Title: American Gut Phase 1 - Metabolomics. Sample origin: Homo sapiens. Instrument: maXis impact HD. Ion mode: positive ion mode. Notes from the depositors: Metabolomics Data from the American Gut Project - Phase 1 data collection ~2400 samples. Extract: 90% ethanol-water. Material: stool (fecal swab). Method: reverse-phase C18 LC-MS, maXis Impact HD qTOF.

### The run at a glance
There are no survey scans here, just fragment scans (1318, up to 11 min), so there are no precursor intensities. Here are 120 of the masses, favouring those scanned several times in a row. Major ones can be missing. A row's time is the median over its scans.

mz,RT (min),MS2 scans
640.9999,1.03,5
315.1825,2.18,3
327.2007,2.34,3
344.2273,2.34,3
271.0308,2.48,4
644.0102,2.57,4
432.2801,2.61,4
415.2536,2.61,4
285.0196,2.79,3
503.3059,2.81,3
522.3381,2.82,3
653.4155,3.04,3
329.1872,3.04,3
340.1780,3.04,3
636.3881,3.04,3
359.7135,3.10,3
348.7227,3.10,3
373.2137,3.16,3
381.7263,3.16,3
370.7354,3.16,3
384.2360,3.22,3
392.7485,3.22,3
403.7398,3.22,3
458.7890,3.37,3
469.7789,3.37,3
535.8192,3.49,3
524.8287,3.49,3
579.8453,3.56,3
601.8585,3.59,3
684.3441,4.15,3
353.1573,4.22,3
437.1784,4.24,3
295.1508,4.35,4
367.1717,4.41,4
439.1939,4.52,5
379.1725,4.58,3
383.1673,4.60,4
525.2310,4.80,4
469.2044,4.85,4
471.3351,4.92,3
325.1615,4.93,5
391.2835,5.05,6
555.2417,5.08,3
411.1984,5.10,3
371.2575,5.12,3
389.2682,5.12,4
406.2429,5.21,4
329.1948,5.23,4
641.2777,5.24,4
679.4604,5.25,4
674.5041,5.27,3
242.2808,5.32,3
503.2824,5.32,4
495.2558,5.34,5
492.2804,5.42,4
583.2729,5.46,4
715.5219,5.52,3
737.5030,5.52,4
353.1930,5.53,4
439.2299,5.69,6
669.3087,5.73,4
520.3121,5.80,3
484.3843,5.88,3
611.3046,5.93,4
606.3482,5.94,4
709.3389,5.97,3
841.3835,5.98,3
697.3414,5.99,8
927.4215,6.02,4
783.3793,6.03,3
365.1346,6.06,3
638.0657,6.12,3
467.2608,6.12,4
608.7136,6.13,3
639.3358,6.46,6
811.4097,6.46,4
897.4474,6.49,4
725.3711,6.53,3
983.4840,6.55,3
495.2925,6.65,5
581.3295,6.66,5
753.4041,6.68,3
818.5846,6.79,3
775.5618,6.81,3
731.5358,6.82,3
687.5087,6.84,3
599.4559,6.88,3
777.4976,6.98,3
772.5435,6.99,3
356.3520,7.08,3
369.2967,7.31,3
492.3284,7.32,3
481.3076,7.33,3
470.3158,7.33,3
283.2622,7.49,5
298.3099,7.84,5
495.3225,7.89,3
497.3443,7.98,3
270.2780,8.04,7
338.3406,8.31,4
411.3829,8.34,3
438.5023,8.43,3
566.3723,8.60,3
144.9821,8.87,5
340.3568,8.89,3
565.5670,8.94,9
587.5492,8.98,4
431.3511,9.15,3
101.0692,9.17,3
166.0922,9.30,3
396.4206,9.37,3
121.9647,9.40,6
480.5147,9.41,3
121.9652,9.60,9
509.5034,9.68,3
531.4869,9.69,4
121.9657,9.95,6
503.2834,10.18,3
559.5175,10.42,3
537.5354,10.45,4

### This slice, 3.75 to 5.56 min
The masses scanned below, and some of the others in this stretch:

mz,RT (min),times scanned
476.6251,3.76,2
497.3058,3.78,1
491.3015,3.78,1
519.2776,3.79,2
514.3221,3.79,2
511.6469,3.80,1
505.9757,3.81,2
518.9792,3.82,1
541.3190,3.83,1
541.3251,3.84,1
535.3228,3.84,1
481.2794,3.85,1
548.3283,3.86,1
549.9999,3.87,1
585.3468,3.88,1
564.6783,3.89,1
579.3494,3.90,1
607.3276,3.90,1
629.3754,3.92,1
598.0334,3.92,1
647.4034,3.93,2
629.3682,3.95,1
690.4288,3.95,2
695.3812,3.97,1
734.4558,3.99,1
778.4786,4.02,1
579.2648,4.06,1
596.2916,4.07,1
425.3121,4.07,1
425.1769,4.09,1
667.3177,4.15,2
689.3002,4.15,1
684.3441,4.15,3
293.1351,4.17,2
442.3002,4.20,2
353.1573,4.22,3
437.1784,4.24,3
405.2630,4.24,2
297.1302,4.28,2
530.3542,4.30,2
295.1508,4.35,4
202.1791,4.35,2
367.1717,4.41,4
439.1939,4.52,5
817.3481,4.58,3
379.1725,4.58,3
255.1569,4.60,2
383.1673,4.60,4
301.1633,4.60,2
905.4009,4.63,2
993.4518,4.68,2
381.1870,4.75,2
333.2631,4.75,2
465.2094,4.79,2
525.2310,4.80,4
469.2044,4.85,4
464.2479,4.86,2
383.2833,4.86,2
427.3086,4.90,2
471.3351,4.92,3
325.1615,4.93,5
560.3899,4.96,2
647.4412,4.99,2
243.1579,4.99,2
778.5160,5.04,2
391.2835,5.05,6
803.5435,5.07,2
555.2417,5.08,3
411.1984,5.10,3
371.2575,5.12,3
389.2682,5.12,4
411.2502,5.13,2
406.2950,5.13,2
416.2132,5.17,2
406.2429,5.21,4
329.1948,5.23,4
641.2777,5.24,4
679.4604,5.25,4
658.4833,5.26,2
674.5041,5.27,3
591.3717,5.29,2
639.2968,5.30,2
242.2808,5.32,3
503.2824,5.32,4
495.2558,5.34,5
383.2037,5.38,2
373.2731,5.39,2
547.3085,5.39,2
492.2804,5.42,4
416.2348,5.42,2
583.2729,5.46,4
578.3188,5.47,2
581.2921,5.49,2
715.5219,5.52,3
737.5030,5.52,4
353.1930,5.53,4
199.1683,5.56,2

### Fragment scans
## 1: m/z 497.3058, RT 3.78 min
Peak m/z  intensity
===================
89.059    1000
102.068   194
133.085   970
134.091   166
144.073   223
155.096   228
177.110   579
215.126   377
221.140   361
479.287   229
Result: By mass alone: 89.059 C4H9O2+. Possible markers: 89.059 (polyethylene glycol unit). Formula: undetermined. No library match.

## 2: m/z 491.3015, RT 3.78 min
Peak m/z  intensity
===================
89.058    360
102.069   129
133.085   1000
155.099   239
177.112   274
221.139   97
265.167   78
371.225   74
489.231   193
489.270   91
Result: Best ion formula, uncertain: C28H43O7+. This ion alone may not settle the call.

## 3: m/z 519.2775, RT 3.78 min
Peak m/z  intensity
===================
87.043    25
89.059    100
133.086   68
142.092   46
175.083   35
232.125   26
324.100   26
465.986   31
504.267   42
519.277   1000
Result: Best ion formula, uncertain: C25H43O11+. A better scan would help confirm this.

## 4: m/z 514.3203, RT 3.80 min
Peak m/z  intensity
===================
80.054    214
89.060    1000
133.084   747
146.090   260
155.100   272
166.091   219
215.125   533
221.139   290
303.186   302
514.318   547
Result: Best ion formula, uncertain: C23H48NO11+. A better scan would help confirm this.

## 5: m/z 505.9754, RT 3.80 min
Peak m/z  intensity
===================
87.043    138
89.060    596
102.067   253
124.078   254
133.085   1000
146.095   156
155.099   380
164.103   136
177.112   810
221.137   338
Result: By mass alone: 89.060 C4H9O2+, 87.043 C4H7O2+. Possible markers: 89.060 (polyethylene glycol unit). Formula: undetermined. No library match.

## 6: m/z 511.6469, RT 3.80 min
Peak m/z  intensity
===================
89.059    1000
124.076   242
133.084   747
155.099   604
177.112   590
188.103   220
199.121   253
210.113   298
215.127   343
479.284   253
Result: By mass alone: 124.076 C7H10NO+, 89.059 C4H9O2+. Possible markers: 89.059 (polyethylene glycol unit). Formula: undetermined. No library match.

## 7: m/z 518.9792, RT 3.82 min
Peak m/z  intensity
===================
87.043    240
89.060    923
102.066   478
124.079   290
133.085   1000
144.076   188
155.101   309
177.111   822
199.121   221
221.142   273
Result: By mass alone: 144.076 C5H10N3O2+, 89.060 C4H9O2+, 87.043 C4H7O2+. Possible markers: 89.060 (polyethylene glycol unit). Formula: undetermined. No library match.

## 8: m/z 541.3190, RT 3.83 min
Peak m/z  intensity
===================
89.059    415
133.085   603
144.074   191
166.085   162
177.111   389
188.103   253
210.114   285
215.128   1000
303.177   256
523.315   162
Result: Best ion formula, uncertain: C25H49O12+. A better scan would help confirm this.

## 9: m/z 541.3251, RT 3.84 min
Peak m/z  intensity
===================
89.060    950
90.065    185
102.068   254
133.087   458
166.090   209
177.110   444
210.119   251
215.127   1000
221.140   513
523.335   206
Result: Best ion formula, uncertain: C25H49O12+. A better scan would help confirm this.

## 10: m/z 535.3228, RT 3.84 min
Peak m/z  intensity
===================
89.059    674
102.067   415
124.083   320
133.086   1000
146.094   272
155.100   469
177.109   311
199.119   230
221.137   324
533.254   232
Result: Best ion formula, uncertain: C30H47O8+. A better scan would help confirm this.

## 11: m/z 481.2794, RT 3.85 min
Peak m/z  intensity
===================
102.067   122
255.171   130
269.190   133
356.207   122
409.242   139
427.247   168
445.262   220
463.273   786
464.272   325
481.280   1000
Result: Neutral losses: 3 H2O to 427.247. Formula: undetermined. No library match.

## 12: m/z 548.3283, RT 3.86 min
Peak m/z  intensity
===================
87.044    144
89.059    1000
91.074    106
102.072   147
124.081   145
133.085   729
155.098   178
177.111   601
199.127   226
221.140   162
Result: By mass alone: 91.074 C4H11O2+, 89.059 C4H9O2+, 87.044 C4H7O2+. Possible markers: 89.059 (polyethylene glycol unit). Formula: undetermined. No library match.

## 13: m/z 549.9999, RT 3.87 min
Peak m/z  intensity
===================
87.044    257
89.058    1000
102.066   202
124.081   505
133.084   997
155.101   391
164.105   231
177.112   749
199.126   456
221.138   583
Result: By mass alone: 102.066 C3H8N3O+, 87.044 C4H7O2+. Formula: undetermined. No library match.

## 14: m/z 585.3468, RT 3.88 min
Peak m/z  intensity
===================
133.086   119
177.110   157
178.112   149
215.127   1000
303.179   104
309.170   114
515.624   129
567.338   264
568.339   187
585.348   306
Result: C27H53O13+; most likely C27H52O13 as [M+H]+. No structure assigned. A better scan would help confirm this.
Peaks:
- 585.348 precursor
- 567.338 C27H51O12+
- 309.170 C17H25O5+
- 303.179 C15H27O6+
- 215.127 C11H19O4+
- 133.086 C6H13O3+
Ranked candidates for C27H52O13 [M+H]+:
- O=C(O)CCCCCCCC(=O)OCCOCCOCCOCCOCCOCCOCCOCCOCCO (in silico) (0.07)
- C#CCOCCOCCOCCOCCOCCOCCOCCOCCOCCOCCOCCOCCO (0.05)
- not listed (0.88)

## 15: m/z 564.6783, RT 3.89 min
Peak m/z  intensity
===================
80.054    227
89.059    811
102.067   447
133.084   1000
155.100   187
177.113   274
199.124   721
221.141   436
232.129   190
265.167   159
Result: By mass alone: 89.059 C4H9O2+. Possible markers: 89.059 (polyethylene glycol unit). Formula: undetermined. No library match.

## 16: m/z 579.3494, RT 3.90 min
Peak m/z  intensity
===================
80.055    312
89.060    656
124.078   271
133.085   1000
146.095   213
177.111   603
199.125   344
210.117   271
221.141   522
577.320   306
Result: Best ion formula, uncertain: C32H51O9+. A better scan would help confirm this. Some main peaks are unassigned, so the spectrum may be mixed.

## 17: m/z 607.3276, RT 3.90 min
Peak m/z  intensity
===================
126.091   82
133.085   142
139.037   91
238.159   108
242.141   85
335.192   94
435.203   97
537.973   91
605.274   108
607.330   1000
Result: Appears at about the same time as scan 14, and the two masses fit one molecule, C27H52O13, as [M+H]+ there and [M+Na]+ here. The ion is then C27H52NaO13+.

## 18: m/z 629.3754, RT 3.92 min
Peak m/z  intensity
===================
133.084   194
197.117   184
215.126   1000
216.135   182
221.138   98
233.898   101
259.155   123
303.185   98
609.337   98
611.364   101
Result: Best ion formula, uncertain: C29H57O14+. A better scan would help confirm this.

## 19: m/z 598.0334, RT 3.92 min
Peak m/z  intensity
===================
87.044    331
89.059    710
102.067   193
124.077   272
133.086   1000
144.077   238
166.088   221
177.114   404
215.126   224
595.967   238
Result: By mass alone: 89.059 C4H9O2+, 87.044 C4H7O2+. Possible markers: 89.059 (polyethylene glycol unit). Formula: undetermined. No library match.

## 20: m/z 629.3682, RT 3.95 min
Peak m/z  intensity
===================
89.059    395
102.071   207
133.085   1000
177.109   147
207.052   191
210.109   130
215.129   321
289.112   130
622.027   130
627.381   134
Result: By mass alone: 89.059 C4H9O2+. Possible markers: 89.059 (polyethylene glycol unit). Formula: undetermined. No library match.

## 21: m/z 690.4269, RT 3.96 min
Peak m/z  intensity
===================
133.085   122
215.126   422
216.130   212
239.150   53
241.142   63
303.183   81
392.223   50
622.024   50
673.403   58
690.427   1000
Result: The ion is C31H64NO15+. A better scan would help confirm this.

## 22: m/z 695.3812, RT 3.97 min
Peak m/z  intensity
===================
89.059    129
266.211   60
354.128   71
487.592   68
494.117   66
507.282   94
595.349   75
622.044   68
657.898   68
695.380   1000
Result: The ion is C31H60NaO15+. This ion alone may not settle the call.

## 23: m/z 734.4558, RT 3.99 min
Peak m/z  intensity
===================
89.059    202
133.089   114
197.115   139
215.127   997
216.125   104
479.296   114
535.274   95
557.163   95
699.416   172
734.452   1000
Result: C33H68NO16+; most likely C33H64O16 as [M+NH4]+. No structure assigned. A better scan would help confirm this.
Peaks:
- 734.452 precursor
- 699.416 C33H63O15+
- 215.127 C11H19O4+
- 89.059 C4H9O2+
Ranked candidates for C33H64O16 [M+NH4]+:
- O=C(O)CCCCCCCC(=O)OCCOCCOCCOCCOCCOCCOCCOCCOCCOCCOCCOCCO (in silico) (0.16)
- not listed (0.84)

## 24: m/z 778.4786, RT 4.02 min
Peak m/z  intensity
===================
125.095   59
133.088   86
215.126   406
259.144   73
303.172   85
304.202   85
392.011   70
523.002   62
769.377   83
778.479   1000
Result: The ion is C35H72NO17+. A better scan would help confirm this.
Peaks:
- 778.479 precursor
- 304.202 C19H28O3+•
- 303.172 C22H23O+
- 215.126 C11H19O4+
- 125.095 C8H13O+

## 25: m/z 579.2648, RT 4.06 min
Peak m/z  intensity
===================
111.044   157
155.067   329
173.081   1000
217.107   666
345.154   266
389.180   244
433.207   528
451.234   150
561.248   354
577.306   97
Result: Neutral losses: C6H10O4 to 433.207. Formula: undetermined. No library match.

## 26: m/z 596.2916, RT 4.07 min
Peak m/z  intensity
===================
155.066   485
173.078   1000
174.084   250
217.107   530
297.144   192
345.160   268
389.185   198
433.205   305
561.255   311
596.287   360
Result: Best ion formula, uncertain: C26H46NO14+. A better scan would help confirm this.

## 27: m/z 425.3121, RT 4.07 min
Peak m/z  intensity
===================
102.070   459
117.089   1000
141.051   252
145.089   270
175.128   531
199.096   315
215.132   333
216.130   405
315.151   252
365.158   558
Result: Best ion formula, uncertain: C21H45O8+. A better scan would help confirm this.

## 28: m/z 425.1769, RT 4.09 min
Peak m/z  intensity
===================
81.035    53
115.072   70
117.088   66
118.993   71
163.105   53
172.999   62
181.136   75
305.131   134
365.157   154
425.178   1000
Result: Best ion formula, uncertain: C19H30NaO9+. A better scan would help confirm this.

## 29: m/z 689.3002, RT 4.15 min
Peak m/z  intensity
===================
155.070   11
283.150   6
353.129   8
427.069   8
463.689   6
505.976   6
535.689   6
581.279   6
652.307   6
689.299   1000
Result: Best ion formula, uncertain: C30H50NaO16+. This ion alone may not settle the call.

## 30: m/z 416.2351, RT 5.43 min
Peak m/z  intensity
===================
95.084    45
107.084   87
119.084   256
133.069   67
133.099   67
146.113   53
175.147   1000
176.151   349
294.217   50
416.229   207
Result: Best ion formula, uncertain: C23H34N3O2S+. A better scan would help confirm this.
Peaks:
- 294.217 C16H28N3O2+
- 175.147 C13H19+
Ranked candidates for C23H33N3O2S [M+H]+:
- Cc1cc(C(C)(C)C)cc(C)c1CN1CCN(c2ccc(S(N)(=O)=O)cc2)CC1 (0.10)
- not listed (0.90)

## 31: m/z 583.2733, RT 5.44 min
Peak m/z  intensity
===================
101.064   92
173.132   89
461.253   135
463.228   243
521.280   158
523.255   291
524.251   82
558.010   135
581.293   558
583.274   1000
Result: Best ion formula, uncertain: C27H44NaO12+.

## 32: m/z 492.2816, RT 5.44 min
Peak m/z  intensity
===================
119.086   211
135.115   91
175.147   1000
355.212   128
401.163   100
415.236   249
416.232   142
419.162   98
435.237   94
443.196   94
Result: C23H42NO10+; most likely C23H38O10 as [M+NH4]+. No structure assigned. A better scan would help confirm this.
Peaks:
- 355.212 C19H31O6+
- 175.147 C13H19+
- 119.086 C9H11+

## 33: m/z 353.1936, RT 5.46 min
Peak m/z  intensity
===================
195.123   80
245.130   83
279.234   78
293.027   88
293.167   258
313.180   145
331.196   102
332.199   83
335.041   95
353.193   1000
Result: Best ion formula, uncertain: C17H30NaO6+. A better scan would help confirm this.

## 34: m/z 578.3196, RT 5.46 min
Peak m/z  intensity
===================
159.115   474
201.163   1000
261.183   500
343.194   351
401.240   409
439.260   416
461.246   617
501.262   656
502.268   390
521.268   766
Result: Best ion formula, uncertain: C27H48NO12+. A better scan would help confirm this.

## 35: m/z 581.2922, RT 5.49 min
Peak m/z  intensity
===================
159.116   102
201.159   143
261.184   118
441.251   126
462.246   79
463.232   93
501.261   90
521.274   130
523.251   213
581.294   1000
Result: Best ion formula, uncertain: C28H46NaO11+. A better scan would help confirm this.
Peaks:
- 581.294 precursor
- 462.246 C22H38O10+•
- 261.184 C17H25O2+
- 159.116 C12H15+

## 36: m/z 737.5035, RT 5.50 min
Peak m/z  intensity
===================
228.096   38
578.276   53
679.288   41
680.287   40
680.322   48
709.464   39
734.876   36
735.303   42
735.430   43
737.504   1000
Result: The ion is C36H74NaO13+. This ion alone may not settle the call.

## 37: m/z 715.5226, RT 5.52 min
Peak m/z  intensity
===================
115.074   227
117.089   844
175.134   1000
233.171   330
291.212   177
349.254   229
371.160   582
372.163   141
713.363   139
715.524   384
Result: The ion is C36H75O13+. A better scan would help confirm this. Some main peaks are unassigned, so the spectrum may be mixed.

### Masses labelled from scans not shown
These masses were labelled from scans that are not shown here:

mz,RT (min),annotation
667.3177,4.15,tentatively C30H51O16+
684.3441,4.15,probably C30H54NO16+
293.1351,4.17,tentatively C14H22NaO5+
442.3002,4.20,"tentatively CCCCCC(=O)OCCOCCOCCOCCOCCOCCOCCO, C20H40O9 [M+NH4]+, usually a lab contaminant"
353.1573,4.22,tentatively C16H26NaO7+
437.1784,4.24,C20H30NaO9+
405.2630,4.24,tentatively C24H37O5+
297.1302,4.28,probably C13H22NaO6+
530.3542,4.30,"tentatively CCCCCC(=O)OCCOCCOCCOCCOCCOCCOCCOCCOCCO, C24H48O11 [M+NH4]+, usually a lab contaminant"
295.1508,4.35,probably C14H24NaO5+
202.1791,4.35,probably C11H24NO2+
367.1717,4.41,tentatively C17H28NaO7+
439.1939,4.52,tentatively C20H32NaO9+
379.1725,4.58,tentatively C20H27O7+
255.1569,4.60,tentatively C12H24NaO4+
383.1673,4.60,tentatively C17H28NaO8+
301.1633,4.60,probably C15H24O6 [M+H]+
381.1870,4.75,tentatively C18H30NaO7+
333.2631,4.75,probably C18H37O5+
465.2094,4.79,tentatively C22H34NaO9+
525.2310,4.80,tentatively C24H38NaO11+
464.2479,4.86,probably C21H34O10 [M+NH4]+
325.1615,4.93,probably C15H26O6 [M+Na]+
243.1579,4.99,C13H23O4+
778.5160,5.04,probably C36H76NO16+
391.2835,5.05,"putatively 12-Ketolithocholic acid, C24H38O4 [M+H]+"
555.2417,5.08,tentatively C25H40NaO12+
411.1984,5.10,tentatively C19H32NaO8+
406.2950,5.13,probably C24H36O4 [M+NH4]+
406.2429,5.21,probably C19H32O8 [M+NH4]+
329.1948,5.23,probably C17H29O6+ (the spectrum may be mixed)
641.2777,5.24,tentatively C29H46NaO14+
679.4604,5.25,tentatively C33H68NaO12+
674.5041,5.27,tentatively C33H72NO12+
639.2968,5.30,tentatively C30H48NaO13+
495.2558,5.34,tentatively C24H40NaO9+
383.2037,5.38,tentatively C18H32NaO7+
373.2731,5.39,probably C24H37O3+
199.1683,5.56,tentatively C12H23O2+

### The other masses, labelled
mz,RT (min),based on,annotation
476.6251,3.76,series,"probably an ethoxylated polymer, one of a series 44.026 Da apart in neutral mass"
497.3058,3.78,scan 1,no label
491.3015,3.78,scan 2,"tentatively C28H43O7+, in a PEG-type series, so probably a contaminant"
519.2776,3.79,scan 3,tentatively C25H43O11+
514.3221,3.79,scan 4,tentatively C23H48NO11+
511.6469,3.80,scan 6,no label
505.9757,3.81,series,"probably an ethoxylated polymer, one of a series 44.026 Da apart in neutral mass"
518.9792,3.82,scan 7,no label
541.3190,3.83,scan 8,tentatively C25H49O12+
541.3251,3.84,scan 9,tentatively C25H49O12+
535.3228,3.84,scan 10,"tentatively C30H47O8+, in a PEG-type series, so probably a contaminant"
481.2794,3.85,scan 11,no label
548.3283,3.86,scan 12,no label
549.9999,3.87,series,"probably an ethoxylated polymer, one of a series 44.026 Da apart in neutral mass"
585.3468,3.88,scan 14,probably C27H52O13 [M+H]+
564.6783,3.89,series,"probably an ethoxylated polymer, one of a series 44.026 Da apart in neutral mass"
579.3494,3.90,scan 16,"tentatively C32H51O9+ (the spectrum may be mixed), in a PEG-type series, so probably a contaminant"
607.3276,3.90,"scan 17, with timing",probably [M+Na]+ of the molecule that gives 585.3468 (C27H52O13)
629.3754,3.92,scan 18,tentatively C29H57O14+
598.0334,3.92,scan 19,no label
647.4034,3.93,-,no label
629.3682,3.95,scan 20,no label
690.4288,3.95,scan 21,probably C31H64NO15+
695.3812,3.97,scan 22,probably C31H60NaO15+
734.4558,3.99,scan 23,probably C33H64O16 [M+NH4]+
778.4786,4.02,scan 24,probably C35H72NO17+
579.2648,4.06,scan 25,no label
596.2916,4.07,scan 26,tentatively C26H46NO14+
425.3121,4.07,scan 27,tentatively C21H45O8+
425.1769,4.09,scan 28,tentatively C19H30NaO9+
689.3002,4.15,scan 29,tentatively C30H50NaO16+
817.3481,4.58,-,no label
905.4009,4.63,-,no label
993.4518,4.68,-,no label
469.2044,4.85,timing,probably [M+Na]+ of the molecule that gives 464.2479 (C21H34O10)
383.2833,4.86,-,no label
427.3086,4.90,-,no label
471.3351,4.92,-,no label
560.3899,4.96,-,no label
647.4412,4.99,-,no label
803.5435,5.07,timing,probably [2M+Na]+ of the molecule that gives 391.2835 (putatively 12-Ketolithocholic acid)
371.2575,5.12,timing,probably [M+H-H2O]+ of the molecule that gives 406.2950 (C24H36O4)
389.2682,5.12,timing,probably [M+H]+ of the molecule that gives 406.2950 (C24H36O4)
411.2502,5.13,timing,probably [M+Na]+ of the molecule that gives 406.2950 (C24H36O4)
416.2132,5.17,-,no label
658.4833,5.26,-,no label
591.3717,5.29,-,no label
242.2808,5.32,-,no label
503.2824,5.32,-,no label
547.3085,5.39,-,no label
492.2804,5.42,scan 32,probably C23H38O10 [M+NH4]+
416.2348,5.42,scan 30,tentatively C23H34N3O2S+
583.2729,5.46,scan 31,tentatively C27H44NaO12+
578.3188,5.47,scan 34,tentatively C27H48NO12+
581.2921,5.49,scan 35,tentatively C28H46NaO11+
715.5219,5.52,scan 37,probably C36H75O13+ (the spectrum may be mixed)
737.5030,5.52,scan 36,probably C36H74NaO13+
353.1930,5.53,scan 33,tentatively C17H30NaO6+

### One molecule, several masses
- At 3.88 min, 2 masses probably come from one molecule, C27H52O13: 585.3468 [M+H]+ and 607.3276 [M+Na]+.
- At 4.86 min, 2 masses probably come from one molecule, C21H34O10: 464.2479 [M+NH4]+ and 469.2044 [M+Na]+.
- At 5.05 min, 2 masses probably come from one molecule, putatively 12-Ketolithocholic acid (C24H38O4): 391.2835 [M+H]+ and 803.5435 [2M+Na]+.
- At 5.13 min, 4 masses probably come from one molecule, C24H36O4: 406.2950 [M+NH4]+, 389.2682 [M+H]+, 411.2502 [M+Na]+ and 371.2575 [M+H-H2O]+.